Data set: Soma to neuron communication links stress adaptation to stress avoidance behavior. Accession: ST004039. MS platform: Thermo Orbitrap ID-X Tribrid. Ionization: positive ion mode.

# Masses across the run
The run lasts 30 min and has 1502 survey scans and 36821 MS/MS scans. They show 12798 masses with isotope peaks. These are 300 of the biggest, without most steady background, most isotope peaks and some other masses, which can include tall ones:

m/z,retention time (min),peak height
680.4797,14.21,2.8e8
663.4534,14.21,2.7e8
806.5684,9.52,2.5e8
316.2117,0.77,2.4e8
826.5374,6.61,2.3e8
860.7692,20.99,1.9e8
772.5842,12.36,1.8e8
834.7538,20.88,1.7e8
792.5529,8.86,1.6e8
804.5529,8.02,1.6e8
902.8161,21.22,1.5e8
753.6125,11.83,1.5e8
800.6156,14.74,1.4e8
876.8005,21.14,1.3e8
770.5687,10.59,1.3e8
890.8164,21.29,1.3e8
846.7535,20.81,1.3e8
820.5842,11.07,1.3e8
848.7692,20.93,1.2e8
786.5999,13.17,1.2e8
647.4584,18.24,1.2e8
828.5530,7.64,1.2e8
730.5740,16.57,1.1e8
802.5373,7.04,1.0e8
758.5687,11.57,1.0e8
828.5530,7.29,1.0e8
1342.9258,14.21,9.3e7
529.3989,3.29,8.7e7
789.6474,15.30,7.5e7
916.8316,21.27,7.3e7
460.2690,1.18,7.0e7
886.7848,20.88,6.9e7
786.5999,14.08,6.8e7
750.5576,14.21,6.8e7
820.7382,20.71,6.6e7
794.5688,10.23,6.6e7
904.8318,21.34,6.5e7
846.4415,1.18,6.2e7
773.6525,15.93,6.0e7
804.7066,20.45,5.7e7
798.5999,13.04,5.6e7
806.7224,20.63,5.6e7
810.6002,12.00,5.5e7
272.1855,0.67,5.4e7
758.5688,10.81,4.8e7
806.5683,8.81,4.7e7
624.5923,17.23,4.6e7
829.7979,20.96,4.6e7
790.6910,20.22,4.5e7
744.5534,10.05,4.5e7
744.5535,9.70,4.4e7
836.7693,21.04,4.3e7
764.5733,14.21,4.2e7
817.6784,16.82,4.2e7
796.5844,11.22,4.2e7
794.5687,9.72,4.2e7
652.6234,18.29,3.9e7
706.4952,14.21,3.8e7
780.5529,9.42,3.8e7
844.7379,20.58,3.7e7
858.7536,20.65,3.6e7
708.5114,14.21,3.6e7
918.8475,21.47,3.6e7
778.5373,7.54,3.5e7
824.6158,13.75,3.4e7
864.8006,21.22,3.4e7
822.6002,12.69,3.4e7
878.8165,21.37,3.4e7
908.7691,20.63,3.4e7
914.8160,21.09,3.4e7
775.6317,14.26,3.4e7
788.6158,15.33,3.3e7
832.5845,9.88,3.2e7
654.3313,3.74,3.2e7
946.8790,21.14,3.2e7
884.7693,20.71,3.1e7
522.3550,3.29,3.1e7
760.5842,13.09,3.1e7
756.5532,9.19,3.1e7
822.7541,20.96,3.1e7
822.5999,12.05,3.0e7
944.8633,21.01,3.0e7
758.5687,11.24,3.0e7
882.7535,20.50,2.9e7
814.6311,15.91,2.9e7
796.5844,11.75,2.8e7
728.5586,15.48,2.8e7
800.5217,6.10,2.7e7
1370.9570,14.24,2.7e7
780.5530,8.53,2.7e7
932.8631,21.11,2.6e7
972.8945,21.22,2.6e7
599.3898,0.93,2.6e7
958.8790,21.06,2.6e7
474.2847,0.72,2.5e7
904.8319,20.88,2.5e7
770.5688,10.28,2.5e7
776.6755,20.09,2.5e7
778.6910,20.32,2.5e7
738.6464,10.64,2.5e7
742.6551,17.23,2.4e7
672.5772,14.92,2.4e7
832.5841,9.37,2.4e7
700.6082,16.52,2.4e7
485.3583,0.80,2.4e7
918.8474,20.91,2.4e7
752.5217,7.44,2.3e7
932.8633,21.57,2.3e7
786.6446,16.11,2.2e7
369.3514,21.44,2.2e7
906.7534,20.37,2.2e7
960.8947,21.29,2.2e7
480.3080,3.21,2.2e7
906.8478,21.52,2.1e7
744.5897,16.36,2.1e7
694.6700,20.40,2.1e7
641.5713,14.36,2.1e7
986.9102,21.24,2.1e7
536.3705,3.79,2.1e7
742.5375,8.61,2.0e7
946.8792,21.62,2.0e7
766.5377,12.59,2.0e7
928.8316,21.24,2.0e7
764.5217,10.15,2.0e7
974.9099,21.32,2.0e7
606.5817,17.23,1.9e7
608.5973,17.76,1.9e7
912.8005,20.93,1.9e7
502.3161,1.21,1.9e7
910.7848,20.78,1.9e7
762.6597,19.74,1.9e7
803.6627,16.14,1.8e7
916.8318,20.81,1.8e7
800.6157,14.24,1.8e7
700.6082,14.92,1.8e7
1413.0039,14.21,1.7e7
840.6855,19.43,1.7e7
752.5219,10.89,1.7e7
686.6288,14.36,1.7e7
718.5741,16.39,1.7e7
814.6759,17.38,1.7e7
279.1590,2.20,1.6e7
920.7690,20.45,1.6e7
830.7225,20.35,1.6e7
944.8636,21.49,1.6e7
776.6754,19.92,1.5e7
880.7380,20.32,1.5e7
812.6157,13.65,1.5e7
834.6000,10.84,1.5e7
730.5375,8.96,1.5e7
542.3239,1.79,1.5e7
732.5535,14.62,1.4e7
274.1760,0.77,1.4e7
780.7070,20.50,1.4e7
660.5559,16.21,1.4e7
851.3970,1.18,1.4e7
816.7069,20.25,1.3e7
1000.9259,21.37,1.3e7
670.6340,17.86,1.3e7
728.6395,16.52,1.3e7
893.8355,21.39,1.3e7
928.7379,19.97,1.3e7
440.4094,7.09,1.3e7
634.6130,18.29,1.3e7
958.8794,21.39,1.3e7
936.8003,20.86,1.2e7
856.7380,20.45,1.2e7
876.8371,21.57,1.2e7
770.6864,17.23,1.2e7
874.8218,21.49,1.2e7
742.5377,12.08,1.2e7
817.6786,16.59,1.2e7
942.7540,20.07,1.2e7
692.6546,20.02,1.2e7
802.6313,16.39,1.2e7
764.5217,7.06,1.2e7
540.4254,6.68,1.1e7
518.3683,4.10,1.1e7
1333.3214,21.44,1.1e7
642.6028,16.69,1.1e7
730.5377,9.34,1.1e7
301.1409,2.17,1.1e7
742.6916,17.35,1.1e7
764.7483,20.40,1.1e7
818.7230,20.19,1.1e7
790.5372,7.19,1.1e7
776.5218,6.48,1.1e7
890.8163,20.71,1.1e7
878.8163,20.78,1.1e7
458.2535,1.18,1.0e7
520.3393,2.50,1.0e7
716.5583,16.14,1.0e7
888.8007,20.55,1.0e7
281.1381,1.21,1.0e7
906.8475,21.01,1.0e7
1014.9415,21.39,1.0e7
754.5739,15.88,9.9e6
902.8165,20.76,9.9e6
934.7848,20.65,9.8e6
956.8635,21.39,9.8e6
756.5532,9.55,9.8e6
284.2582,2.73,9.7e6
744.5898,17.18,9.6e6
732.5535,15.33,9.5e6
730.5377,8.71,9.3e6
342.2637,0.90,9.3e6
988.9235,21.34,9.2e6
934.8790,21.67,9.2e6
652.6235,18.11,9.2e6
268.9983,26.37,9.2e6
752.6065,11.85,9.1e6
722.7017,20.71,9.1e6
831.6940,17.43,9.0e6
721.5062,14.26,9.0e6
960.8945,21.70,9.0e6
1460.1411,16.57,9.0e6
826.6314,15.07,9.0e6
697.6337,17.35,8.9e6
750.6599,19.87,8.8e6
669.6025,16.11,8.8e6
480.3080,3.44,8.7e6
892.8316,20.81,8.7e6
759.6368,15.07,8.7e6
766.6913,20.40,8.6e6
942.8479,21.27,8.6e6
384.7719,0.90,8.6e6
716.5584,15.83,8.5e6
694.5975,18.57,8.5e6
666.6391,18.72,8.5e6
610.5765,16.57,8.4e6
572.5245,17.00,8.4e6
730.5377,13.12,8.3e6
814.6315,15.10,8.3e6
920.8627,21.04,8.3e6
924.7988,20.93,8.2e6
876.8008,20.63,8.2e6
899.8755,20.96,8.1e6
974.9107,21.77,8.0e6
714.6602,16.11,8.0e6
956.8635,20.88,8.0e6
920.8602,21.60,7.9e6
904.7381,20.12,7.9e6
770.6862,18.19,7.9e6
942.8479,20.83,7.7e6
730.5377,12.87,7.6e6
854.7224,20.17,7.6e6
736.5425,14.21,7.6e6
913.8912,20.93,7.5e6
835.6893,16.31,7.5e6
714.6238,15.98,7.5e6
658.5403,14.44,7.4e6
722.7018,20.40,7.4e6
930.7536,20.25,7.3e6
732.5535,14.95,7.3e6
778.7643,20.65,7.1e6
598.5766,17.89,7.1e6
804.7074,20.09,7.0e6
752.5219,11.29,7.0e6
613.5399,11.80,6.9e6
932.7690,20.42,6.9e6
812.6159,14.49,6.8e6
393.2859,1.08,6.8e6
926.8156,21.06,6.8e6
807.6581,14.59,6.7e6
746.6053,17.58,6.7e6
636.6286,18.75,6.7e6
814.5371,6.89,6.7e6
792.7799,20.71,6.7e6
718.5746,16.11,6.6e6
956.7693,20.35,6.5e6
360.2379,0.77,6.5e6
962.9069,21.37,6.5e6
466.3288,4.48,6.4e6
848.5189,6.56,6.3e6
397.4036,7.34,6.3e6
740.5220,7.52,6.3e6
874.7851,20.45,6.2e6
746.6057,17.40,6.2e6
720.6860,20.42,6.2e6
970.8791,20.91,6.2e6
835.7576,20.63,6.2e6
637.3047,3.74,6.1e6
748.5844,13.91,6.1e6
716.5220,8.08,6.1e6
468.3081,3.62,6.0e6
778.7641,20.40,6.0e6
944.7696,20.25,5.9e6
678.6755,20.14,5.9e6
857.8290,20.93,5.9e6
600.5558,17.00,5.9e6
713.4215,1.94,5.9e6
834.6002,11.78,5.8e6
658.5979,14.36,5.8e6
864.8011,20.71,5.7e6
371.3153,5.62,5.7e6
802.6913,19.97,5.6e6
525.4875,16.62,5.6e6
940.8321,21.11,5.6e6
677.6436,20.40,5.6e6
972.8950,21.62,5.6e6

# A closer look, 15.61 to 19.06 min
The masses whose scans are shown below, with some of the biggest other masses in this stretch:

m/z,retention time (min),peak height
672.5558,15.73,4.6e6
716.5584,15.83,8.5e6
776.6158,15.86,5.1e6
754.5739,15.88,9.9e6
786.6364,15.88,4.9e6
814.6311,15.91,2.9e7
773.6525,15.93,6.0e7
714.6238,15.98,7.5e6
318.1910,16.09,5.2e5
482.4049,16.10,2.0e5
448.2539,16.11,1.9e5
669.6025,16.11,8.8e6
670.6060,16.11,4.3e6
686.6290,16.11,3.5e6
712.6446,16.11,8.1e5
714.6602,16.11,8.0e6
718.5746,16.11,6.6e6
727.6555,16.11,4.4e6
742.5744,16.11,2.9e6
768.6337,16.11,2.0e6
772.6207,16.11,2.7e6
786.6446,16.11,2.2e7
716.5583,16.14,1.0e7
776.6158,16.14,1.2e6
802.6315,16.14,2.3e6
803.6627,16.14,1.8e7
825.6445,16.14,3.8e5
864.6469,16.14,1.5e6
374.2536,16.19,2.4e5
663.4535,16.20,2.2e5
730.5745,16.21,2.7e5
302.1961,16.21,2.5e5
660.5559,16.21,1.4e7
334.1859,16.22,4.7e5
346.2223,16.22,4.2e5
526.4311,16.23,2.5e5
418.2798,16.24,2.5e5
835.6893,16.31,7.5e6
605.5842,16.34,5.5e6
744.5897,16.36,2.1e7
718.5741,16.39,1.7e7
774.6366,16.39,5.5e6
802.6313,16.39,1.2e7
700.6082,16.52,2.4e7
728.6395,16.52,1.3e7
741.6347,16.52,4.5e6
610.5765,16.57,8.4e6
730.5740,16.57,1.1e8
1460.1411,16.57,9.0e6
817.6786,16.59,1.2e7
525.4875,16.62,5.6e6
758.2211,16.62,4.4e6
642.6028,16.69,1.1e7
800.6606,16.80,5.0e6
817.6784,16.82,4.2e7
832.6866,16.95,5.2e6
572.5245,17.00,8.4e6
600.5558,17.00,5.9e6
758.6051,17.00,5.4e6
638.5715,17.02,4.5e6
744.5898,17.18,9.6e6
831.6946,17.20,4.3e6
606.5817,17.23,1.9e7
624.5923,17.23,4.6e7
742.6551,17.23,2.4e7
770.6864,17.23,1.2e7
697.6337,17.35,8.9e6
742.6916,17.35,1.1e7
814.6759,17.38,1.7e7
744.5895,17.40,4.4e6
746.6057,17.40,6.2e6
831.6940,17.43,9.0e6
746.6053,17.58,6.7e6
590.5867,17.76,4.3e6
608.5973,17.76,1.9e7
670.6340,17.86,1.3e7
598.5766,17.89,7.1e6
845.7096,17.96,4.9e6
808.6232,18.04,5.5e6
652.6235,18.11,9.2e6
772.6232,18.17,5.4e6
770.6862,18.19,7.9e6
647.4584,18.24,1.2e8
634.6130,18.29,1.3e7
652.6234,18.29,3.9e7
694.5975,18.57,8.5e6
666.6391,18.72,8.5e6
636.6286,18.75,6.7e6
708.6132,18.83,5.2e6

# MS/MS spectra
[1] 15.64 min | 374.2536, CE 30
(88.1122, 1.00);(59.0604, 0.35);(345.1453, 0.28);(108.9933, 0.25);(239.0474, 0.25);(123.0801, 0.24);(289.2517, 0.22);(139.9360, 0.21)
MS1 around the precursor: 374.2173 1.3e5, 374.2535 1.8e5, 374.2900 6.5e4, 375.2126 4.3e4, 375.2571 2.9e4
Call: Ion formula probably C19H36NO6+. A better scan would help confirm this. The spectrum may be mixed.

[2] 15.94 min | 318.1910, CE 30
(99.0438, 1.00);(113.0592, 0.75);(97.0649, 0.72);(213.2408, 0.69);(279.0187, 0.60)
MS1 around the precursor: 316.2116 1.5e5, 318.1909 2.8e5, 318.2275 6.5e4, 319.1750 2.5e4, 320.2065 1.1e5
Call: Ion formula probably C15H28NO6+.
Peak formulas, by exact mass:
  97.0649 = C6H9O+
  99.0438 = C5H7O2+
  113.0592 = C6H9O2+

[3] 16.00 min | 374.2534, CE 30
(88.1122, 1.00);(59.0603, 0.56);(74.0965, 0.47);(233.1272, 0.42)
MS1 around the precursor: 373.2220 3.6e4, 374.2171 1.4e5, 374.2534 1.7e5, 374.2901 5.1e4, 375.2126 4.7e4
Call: Ion formula probably C19H36NO6+. A better scan would help confirm this. The spectrum may be mixed.
Peak formulas, by exact mass:
  74.0965 = C4H12N+
  88.1122 = C5H14N+

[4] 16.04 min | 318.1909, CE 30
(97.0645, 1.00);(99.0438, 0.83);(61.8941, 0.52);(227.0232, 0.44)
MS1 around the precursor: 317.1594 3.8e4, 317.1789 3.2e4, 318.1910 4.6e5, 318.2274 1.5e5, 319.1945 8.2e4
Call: Ion formula probably C15H28NO6+.
Peak formulas, by exact mass:
  97.0645 = C6H9O+
  99.0438 = C5H7O2+

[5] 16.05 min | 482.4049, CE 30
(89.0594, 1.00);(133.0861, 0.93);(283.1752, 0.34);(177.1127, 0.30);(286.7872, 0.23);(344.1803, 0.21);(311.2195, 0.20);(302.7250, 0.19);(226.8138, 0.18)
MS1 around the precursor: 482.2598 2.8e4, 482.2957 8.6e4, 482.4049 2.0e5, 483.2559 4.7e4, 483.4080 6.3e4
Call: Likely formula C25H52O7 ([M+NH4]+, ion C25H56NO7+). Likely class: Organooxygen compounds. A better scan would help confirm this.
Structure candidates for C25H52O7 [M+NH4]+, most likely first:
  CCCCCCCCCCCCCOCCOCCOCCOCCOCCOCCO 22%
  CCCCCCCCCCCC(C)OCCOCCOCCOCCOCCOCCO (in silico) 6%
  not listed 72%
Peak formulas, by exact mass:
  283.1752 = C12H27O7+

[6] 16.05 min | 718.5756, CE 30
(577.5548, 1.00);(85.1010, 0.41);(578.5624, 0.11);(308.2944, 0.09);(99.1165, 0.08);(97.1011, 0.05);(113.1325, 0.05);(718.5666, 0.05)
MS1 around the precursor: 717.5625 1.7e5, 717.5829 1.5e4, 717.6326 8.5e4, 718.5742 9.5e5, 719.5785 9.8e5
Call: Neutral losses: C2H8NO4P to 577.5548. Low-mass fragments fit 99.1165 C7H15+, 97.1011 C7H13+, 85.1010 C6H13+. Formula candidates: C47H76NO4+, score 0.26. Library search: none.

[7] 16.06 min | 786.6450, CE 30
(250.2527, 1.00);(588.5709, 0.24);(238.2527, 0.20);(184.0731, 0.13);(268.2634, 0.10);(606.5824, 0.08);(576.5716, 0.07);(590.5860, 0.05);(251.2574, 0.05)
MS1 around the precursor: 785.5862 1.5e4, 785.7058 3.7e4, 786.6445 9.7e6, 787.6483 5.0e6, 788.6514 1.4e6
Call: [M+H]+ of HexCer 39:1;O3, C45H87NO9.
Peak formulas, by exact mass:
  238.2527 = C16H32N+
  250.2527 = C17H32N+
  268.2634 = C17H34NO+
  576.5716 = C38H74NO2+
  588.5709 = C39H74NO2+
  590.5860 = C39H76NO2+
  606.5824 = C39H76NO3+

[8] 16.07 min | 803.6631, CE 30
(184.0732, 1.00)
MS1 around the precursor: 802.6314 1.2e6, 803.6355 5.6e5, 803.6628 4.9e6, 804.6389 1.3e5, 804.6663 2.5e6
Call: Ion formula probably C45H92N2O7P+.
Peak formulas, by exact mass:
  184.0732 = C5H15NO4P+

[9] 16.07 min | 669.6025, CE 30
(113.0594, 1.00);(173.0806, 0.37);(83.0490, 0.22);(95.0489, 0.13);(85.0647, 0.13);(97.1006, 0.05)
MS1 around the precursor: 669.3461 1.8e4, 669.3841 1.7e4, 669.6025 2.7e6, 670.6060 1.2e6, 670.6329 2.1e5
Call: Likely formula C41H80O6 ([M+H]+, ion C41H81O6+).
Peak formulas, by exact mass:
  83.0490 = C5H7O+
  85.0647 = C5H9O+
  95.0489 = C6H7O+
  97.1006 = C7H13+
  113.0594 = C6H9O2+
  173.0806 = C8H13O4+

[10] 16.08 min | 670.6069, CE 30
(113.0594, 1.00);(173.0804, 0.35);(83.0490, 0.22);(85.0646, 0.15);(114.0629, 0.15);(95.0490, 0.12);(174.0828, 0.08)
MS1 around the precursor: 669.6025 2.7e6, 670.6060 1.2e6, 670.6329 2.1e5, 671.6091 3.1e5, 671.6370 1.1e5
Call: Likely formula C41H80O6 ([M+H]+, ion C41H81O6+). The selected precursor is its M+1 isotope peak.

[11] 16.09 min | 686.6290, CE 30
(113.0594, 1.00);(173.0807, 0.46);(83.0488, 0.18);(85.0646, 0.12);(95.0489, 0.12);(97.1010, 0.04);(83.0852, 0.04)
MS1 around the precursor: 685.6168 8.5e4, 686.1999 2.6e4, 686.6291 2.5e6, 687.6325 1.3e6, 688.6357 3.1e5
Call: Appears at about the same time as scan 9, and together they fit one molecule, C41H80O6, as [M+H]+ there and [M+NH4]+ here. So this ion is probably C41H84NO6+.
Peak formulas, by exact mass:
  83.0488 = C5H7O+
  83.0852 = C6H11+
  85.0646 = C5H9O+
  95.0489 = C6H7O+
  97.1010 = C7H13+
  113.0594 = C6H9O2+
  173.0807 = C8H13O4+

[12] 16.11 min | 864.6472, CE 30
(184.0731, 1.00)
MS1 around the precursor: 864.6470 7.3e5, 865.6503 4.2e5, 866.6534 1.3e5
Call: Likely formula C50H90NO8P ([M+H]+, ion C50H91NO8P+). Likely class: Glycerophospholipids.
Peak formulas, by exact mass:
  184.0731 = C5H15NO4P+

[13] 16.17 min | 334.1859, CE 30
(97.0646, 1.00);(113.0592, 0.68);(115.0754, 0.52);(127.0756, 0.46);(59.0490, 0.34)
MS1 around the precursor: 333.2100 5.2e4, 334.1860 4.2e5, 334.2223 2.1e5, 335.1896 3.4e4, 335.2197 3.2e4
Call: Ion formula probably C15H28NO7+.
Peak formulas, by exact mass:
  59.0490 = C3H7O+
  97.0646 = C6H9O+
  113.0592 = C6H9O2+
  115.0754 = C6H11O2+
  127.0756 = C7H11O2+

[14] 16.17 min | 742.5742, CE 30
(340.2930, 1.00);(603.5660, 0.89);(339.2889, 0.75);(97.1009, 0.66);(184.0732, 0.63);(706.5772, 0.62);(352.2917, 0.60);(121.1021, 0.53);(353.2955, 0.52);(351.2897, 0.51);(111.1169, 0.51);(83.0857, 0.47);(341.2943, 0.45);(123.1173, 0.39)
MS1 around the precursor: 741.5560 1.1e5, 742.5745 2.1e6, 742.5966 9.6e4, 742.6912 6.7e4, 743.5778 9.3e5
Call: ether phosphatidylcholine; PC O-34:3; C42H80NO7P; [M+H]+.
Peak formulas, by exact mass:
  83.0857 = C6H11+
  97.1009 = C7H13+
  111.1169 = C8H15+
  123.1173 = C9H15+
  184.0732 = C5H15NO4P+
  339.2889 = C21H39O3+
  351.2897 = C22H39O3+

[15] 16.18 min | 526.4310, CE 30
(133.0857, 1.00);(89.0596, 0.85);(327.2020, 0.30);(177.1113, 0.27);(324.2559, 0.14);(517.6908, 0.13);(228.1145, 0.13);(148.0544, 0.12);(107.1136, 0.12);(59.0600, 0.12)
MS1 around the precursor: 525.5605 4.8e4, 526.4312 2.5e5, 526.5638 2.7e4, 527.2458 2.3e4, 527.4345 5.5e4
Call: Likely formula C27H56O8 ([M+NH4]+, ion C27H60NO8+). Likely class: Organooxygen compounds.
Structure candidates for C27H56O8 [M+NH4]+, most likely first:
  CCCCCCCCCCCCCOCCOCCOCCOCCOCCOCCOCCO 19%
  CCCCCCCCCCCC(C)OCCOCCOCCOCCOCCOCCOCCO (in silico) 10%
  not listed 71%

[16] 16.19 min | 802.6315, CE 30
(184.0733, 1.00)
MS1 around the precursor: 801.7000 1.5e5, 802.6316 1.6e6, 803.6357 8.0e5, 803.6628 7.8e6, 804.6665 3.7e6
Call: [M+H]+ of PC 37:1, C45H88NO8P.
Peak formulas, by exact mass:
  184.0733 = C5H15NO4P+

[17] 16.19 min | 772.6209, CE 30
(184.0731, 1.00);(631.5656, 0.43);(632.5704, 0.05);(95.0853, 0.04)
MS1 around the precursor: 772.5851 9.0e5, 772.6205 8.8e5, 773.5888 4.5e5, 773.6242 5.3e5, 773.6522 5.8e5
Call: [M+H]+ of PC O-36:2, C44H86NO7P.
Peak formulas, by exact mass:
  95.0853 = C7H11+
  184.0731 = C5H15NO4P+
  631.5656 = C41H75O4+

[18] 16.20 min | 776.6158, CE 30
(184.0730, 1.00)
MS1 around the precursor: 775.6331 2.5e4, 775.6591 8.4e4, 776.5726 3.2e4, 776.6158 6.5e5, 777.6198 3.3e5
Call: Level 3: PC 35:0 | C43H86NO8P | [M+H]+.
Peak formulas, by exact mass:
  184.0730 = C5H15NO4P+

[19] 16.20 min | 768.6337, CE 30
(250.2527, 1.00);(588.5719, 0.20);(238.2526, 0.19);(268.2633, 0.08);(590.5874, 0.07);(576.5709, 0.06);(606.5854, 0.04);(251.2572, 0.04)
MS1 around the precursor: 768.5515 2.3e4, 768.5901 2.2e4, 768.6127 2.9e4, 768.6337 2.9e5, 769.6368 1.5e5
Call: Appears at about the same time as scan 7, and together they fit one molecule, C45H87NO9, as [M+H]+ there and [M+H-H2O]+ here. That would make the ion C45H86NO8+.
Peak formulas, by exact mass:
  238.2526 = C16H32N+
  250.2527 = C17H32N+
  268.2633 = C17H34NO+
  576.5709 = C38H74NO2+
  588.5719 = C39H74NO2+
  590.5874 = C39H76NO2+

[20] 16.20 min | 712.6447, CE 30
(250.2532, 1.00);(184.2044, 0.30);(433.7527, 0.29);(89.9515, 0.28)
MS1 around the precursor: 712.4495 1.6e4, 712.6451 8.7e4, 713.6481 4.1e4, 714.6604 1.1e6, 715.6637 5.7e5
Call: The ion is C43H86NO6+.
Peak formulas, by exact mass:
  250.2532 = C17H32N+

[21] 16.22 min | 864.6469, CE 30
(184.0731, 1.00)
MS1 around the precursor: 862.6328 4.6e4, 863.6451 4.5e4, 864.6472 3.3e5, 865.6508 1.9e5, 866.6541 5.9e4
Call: phosphatidylcholine; PC 42:5; C50H90NO8P; [M+H]+.
Peak formulas, by exact mass:
  184.0731 = C5H15NO4P+

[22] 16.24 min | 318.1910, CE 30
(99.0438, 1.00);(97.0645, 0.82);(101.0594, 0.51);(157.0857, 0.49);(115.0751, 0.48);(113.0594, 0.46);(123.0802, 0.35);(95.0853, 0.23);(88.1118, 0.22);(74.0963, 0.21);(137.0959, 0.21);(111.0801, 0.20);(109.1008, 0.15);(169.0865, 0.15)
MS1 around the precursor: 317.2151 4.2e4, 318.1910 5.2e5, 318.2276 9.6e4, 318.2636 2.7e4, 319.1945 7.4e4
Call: The ion is C15H28NO6+.
Peak formulas, by exact mass:
  95.0853 = C7H11+
  97.0645 = C6H9O+
  99.0438 = C5H7O2+
  101.0594 = C5H9O2+
  109.1008 = C8H13+
  111.0801 = C7H11O+
  113.0594 = C6H9O2+
  115.0751 = C6H11O2+
  123.0802 = C8H11O+
  137.0959 = C9H13O+
  157.0857 = C8H13O3+
  169.0865 = C9H13O3+

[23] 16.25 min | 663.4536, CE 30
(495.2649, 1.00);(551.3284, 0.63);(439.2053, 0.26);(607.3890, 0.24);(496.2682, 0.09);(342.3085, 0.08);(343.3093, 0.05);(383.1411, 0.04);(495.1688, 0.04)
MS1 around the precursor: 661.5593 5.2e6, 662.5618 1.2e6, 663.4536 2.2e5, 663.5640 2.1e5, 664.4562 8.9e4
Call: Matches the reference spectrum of Tris(2,4-di-tert-butylphenyl)phosphate. Formula C42H63O4P, ion [M+H]+, structure c1(OP(=O)(Oc2ccc(C(C)(C)C)cc2C(C)(C)C)Oc2ccc(C(C)(C)C)cc2C(C)(C)C)ccc(C(C)(C)C)cc1C(C)(C)C. Compound class: Organic acids and derivatives > Organic phosphoric acids and derivatives.
Peak formulas, by exact mass:
  495.2649 = C30H40O4P+
  551.3284 = C34H48O4P+
  607.3890 = C38H56O4P+

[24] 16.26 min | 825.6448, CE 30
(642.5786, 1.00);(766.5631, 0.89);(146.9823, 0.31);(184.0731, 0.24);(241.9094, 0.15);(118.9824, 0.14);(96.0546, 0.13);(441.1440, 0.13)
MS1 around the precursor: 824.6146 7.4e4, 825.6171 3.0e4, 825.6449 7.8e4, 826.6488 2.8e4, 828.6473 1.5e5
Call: [M+Na]+ of SM 40:1;O3, C45H91N2O7P.
Peak formulas, by exact mass:
  146.9823 = C2H5NaO4P+
  642.5786 = C40H77NNaO3+

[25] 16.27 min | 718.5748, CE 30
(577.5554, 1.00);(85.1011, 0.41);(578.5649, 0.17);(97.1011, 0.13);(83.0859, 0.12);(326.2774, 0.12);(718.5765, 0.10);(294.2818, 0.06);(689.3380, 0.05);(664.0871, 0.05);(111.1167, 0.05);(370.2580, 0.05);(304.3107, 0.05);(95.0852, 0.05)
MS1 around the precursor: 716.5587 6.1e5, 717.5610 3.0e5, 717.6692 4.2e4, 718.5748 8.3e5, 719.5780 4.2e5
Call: The ion is C40H81NO7P+. Likely class: Glycerophospholipids.
Peak formulas, by exact mass:
  83.0859 = C6H11+
  85.1011 = C6H13+
  95.0852 = C7H11+
  97.1011 = C7H13+
  111.1167 = C8H15+
  577.5554 = C38H73O3+
  718.5765 = C40H81NO7P+ (precursor)

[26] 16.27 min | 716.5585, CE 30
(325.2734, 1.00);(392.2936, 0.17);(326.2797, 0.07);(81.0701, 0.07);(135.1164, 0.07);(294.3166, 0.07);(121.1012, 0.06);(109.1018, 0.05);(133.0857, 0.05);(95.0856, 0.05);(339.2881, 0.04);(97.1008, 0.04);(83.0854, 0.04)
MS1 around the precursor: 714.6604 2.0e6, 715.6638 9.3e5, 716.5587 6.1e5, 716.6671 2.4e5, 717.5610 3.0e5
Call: The ion is C40H79NO7P+. Likely class: Glycerophospholipids.
Peak formulas, by exact mass:
  81.0701 = C6H9+
  83.0854 = C6H11+
  95.0856 = C7H11+
  97.1008 = C7H13+
  109.1018 = C8H13+
  121.1012 = C9H13+
  135.1164 = C10H15+
  325.2734 = C20H37O3+
  339.2881 = C21H39O3+
  392.2936 = C27H38NO+

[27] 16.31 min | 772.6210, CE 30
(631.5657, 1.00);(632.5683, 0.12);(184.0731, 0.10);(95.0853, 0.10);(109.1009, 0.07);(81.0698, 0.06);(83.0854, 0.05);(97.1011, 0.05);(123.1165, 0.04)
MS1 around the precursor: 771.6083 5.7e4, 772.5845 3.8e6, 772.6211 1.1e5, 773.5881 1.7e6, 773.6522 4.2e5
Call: The ion is C44H87NO7P+. Likely class: Glycerophospholipids. A better scan would help confirm this. The spectrum may be mixed.
Peak formulas, by exact mass:
  81.0698 = C6H9+
  83.0854 = C6H11+
  95.0853 = C7H11+
  97.1011 = C7H13+
  109.1009 = C8H13+
  123.1165 = C9H15+
  184.0731 = C5H15NO4P+
  631.5657 = C41H75O4+

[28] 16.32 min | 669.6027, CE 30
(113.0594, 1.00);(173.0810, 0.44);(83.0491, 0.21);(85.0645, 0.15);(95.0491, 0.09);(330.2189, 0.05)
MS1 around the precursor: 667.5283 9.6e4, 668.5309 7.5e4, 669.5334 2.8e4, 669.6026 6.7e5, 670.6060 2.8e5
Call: Likely formula C41H80O6 ([M+H]+, ion C41H81O6+).
Peak formulas, by exact mass:
  83.0491 = C5H7O+
  85.0645 = C5H9O+
  95.0491 = C6H7O+
  113.0594 = C6H9O2+
  173.0810 = C8H13O4+

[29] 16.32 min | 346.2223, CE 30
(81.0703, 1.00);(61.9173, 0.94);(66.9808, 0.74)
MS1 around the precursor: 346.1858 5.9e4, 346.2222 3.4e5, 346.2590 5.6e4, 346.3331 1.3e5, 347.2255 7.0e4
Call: Ion formula probably C17H32NO6+. A better scan would help confirm this.

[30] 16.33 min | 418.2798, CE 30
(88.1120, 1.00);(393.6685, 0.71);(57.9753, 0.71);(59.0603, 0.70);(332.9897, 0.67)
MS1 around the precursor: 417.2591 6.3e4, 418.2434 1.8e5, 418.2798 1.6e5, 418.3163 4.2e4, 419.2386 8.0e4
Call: Ion formula probably C21H40NO7+. A better scan would help confirm this. Some main peaks are unassigned, so the spectrum may be mixed. The spectrum may be mixed.

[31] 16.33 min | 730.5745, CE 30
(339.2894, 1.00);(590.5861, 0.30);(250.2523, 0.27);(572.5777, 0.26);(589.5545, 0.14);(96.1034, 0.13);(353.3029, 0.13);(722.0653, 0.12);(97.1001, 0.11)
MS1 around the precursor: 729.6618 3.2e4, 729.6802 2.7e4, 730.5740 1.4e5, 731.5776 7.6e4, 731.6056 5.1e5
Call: Likely formula C41H80NO7P ([M+H]+, ion C41H81NO7P+). Likely class: Glycerophospholipids.
Peak formulas, by exact mass:
  97.1001 = C7H13+
  250.2523 = C17H32N+
  339.2894 = C21H39O3+
  589.5545 = C39H73O3+
  590.5861 = C39H76NO2+

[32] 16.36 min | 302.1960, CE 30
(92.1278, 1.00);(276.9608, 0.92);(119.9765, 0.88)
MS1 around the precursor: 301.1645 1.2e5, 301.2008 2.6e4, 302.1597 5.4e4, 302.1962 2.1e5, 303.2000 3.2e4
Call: The ion is C15H28NO5+. A better scan would help confirm this. Some main peaks are unassigned, so the spectrum may be mixed.

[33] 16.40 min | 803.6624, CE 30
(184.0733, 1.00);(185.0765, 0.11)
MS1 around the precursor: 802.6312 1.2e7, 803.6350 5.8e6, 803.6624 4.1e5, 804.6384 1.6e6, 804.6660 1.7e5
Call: Elutes with scan 24, and the two masses fit one molecule, C45H91N2O7P, as [M+Na]+ there and [M+H]+ here. That would make the ion C45H92N2O7P+.
Peak formulas, by exact mass:
  184.0733 = C5H15NO4P+

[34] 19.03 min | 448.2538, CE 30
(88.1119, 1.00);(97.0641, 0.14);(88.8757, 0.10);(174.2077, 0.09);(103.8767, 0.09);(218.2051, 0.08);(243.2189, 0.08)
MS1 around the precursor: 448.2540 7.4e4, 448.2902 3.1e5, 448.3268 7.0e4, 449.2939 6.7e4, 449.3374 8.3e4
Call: Low-mass fragments fit 97.0641 C6H9O+, 88.1119 C5H14N+. No formula scored well. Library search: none. The spectrum may be mixed.

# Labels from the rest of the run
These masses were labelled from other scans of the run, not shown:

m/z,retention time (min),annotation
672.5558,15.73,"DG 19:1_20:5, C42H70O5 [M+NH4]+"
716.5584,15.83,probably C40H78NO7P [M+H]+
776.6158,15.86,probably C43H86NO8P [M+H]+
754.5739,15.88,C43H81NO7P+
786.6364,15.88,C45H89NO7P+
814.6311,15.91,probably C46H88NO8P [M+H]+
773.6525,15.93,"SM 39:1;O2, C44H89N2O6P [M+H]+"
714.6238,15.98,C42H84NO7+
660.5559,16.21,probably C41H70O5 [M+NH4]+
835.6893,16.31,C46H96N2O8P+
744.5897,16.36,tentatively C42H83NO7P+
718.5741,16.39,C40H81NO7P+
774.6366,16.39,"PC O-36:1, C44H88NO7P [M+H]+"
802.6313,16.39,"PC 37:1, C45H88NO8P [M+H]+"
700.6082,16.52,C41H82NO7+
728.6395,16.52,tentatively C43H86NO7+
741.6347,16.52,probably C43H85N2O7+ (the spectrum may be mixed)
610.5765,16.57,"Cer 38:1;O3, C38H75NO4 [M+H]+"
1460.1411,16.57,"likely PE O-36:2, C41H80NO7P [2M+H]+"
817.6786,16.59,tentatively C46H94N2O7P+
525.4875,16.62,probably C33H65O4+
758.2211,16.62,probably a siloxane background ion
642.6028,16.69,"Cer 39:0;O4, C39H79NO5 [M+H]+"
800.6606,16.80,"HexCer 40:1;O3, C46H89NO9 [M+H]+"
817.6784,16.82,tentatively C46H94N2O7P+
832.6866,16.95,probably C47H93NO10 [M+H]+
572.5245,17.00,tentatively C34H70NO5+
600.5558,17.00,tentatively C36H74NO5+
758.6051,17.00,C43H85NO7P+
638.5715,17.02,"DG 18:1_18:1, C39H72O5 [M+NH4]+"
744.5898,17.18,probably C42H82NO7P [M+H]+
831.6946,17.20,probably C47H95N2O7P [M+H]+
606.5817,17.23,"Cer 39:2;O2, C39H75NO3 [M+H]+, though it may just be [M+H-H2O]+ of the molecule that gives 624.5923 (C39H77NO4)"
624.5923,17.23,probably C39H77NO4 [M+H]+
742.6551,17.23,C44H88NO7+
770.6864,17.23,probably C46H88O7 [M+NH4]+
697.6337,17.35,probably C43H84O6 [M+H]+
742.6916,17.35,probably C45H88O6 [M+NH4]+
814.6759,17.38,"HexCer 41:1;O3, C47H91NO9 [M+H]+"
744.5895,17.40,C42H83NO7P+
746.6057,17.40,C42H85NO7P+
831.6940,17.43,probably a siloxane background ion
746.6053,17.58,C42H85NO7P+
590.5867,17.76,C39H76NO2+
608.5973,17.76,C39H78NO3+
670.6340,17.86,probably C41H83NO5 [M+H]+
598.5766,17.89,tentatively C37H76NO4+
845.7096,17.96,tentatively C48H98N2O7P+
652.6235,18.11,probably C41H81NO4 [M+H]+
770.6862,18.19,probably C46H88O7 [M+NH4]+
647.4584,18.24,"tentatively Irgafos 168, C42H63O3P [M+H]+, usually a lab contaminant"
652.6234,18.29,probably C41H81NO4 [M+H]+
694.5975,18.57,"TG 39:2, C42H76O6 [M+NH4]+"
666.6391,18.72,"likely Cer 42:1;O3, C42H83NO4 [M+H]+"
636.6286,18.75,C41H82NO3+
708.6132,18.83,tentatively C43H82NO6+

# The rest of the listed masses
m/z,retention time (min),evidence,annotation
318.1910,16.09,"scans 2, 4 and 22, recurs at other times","tentatively C15H28NO6+ (perhaps background, or a peak's tail)"
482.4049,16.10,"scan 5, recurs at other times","probably C25H52O7 [M+NH4]+ (perhaps background, or a peak's tail)"
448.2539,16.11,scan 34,not assigned
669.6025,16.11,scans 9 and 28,probably C41H80O6 [M+H]+
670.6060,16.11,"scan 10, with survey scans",probably an isotope peak of 669.6025
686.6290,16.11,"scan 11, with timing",probably [M+NH4]+ of the molecule that gives 669.6025 (C41H80O6)
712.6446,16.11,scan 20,C43H86NO6+
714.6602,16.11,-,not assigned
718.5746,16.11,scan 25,C40H81NO7P+
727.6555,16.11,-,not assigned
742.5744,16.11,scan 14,"PC O-34:3, C42H80NO7P [M+H]+"
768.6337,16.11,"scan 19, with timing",probably [M+H-H2O]+ of the molecule that gives 786.6446 (HexCer 39:1;O3)
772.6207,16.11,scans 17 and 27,"PC O-36:2, C44H86NO7P [M+H]+"
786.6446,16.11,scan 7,"HexCer 39:1;O3, C45H87NO9 [M+H]+"
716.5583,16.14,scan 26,C40H79NO7P+
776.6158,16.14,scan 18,"PC 35:0, C43H86NO8P [M+H]+"
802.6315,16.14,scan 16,"PC 37:1, C45H88NO8P [M+H]+"
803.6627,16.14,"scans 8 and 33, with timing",probably [M+H]+ of the molecule that gives 825.6445 (SM 40:1;O3)
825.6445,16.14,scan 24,"SM 40:1;O3, C45H91N2O7P [M+Na]+"
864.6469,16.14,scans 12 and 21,"PC 42:5, C50H90NO8P [M+H]+"
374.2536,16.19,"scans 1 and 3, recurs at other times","tentatively C19H36NO6+ (the spectrum may be mixed) (perhaps background, or a peak's tail)"
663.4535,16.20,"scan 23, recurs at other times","putatively Tris(2,4-di-tert-butylphenyl)phosphate, C42H63O4P [M+H]+, usually a lab contaminant (perhaps background, or a peak's tail)"
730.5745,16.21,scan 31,probably C41H80NO7P [M+H]+
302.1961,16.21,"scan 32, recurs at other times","probably C15H28NO5+ (the spectrum may be mixed) (perhaps background, or a peak's tail)"
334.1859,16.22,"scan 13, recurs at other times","tentatively C15H28NO7+ (perhaps background, or a peak's tail)"
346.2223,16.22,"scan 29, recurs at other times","tentatively C17H32NO6+ (perhaps background, or a peak's tail)"
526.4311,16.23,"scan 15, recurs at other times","probably C27H56O8 [M+NH4]+ (perhaps background, or a peak's tail)"
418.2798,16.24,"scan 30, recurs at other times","tentatively C21H40NO7+ (the spectrum may be mixed) (perhaps background, or a peak's tail)"
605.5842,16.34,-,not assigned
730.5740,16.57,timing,probably [M+H]+ of the molecule that gives 1460.1411 (likely PE O-36:2)
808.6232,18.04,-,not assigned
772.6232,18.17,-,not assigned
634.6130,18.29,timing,probably [M+H-H2O]+ of the molecule that gives 652.6234 (C41H81NO4)

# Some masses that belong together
- At 16.11 min, 2 masses probably come from one molecule, HexCer 39:1;O3 (C45H87NO9): 786.6446 [M+H]+ and 768.6337 [M+H-H2O]+.
- At 16.11 min, 2 masses probably come from one molecule, C41H80O6: 669.6025 [M+H]+ and 686.6290 [M+NH4]+.
- At 16.14 min, 2 masses probably come from one molecule, SM 40:1;O3 (C45H91N2O7P): 825.6445 [M+Na]+ and 803.6627 [M+H]+.
- At 16.57 min, 2 masses probably come from one molecule, likely PE O-36:2 (C41H80NO7P): 1460.1411 [2M+H]+ and 730.5740 [M+H]+.
- At 18.29 min, 2 masses probably come from one molecule, C41H81NO4: 652.6234 [M+H]+ and 634.6130 [M+H-H2O]+.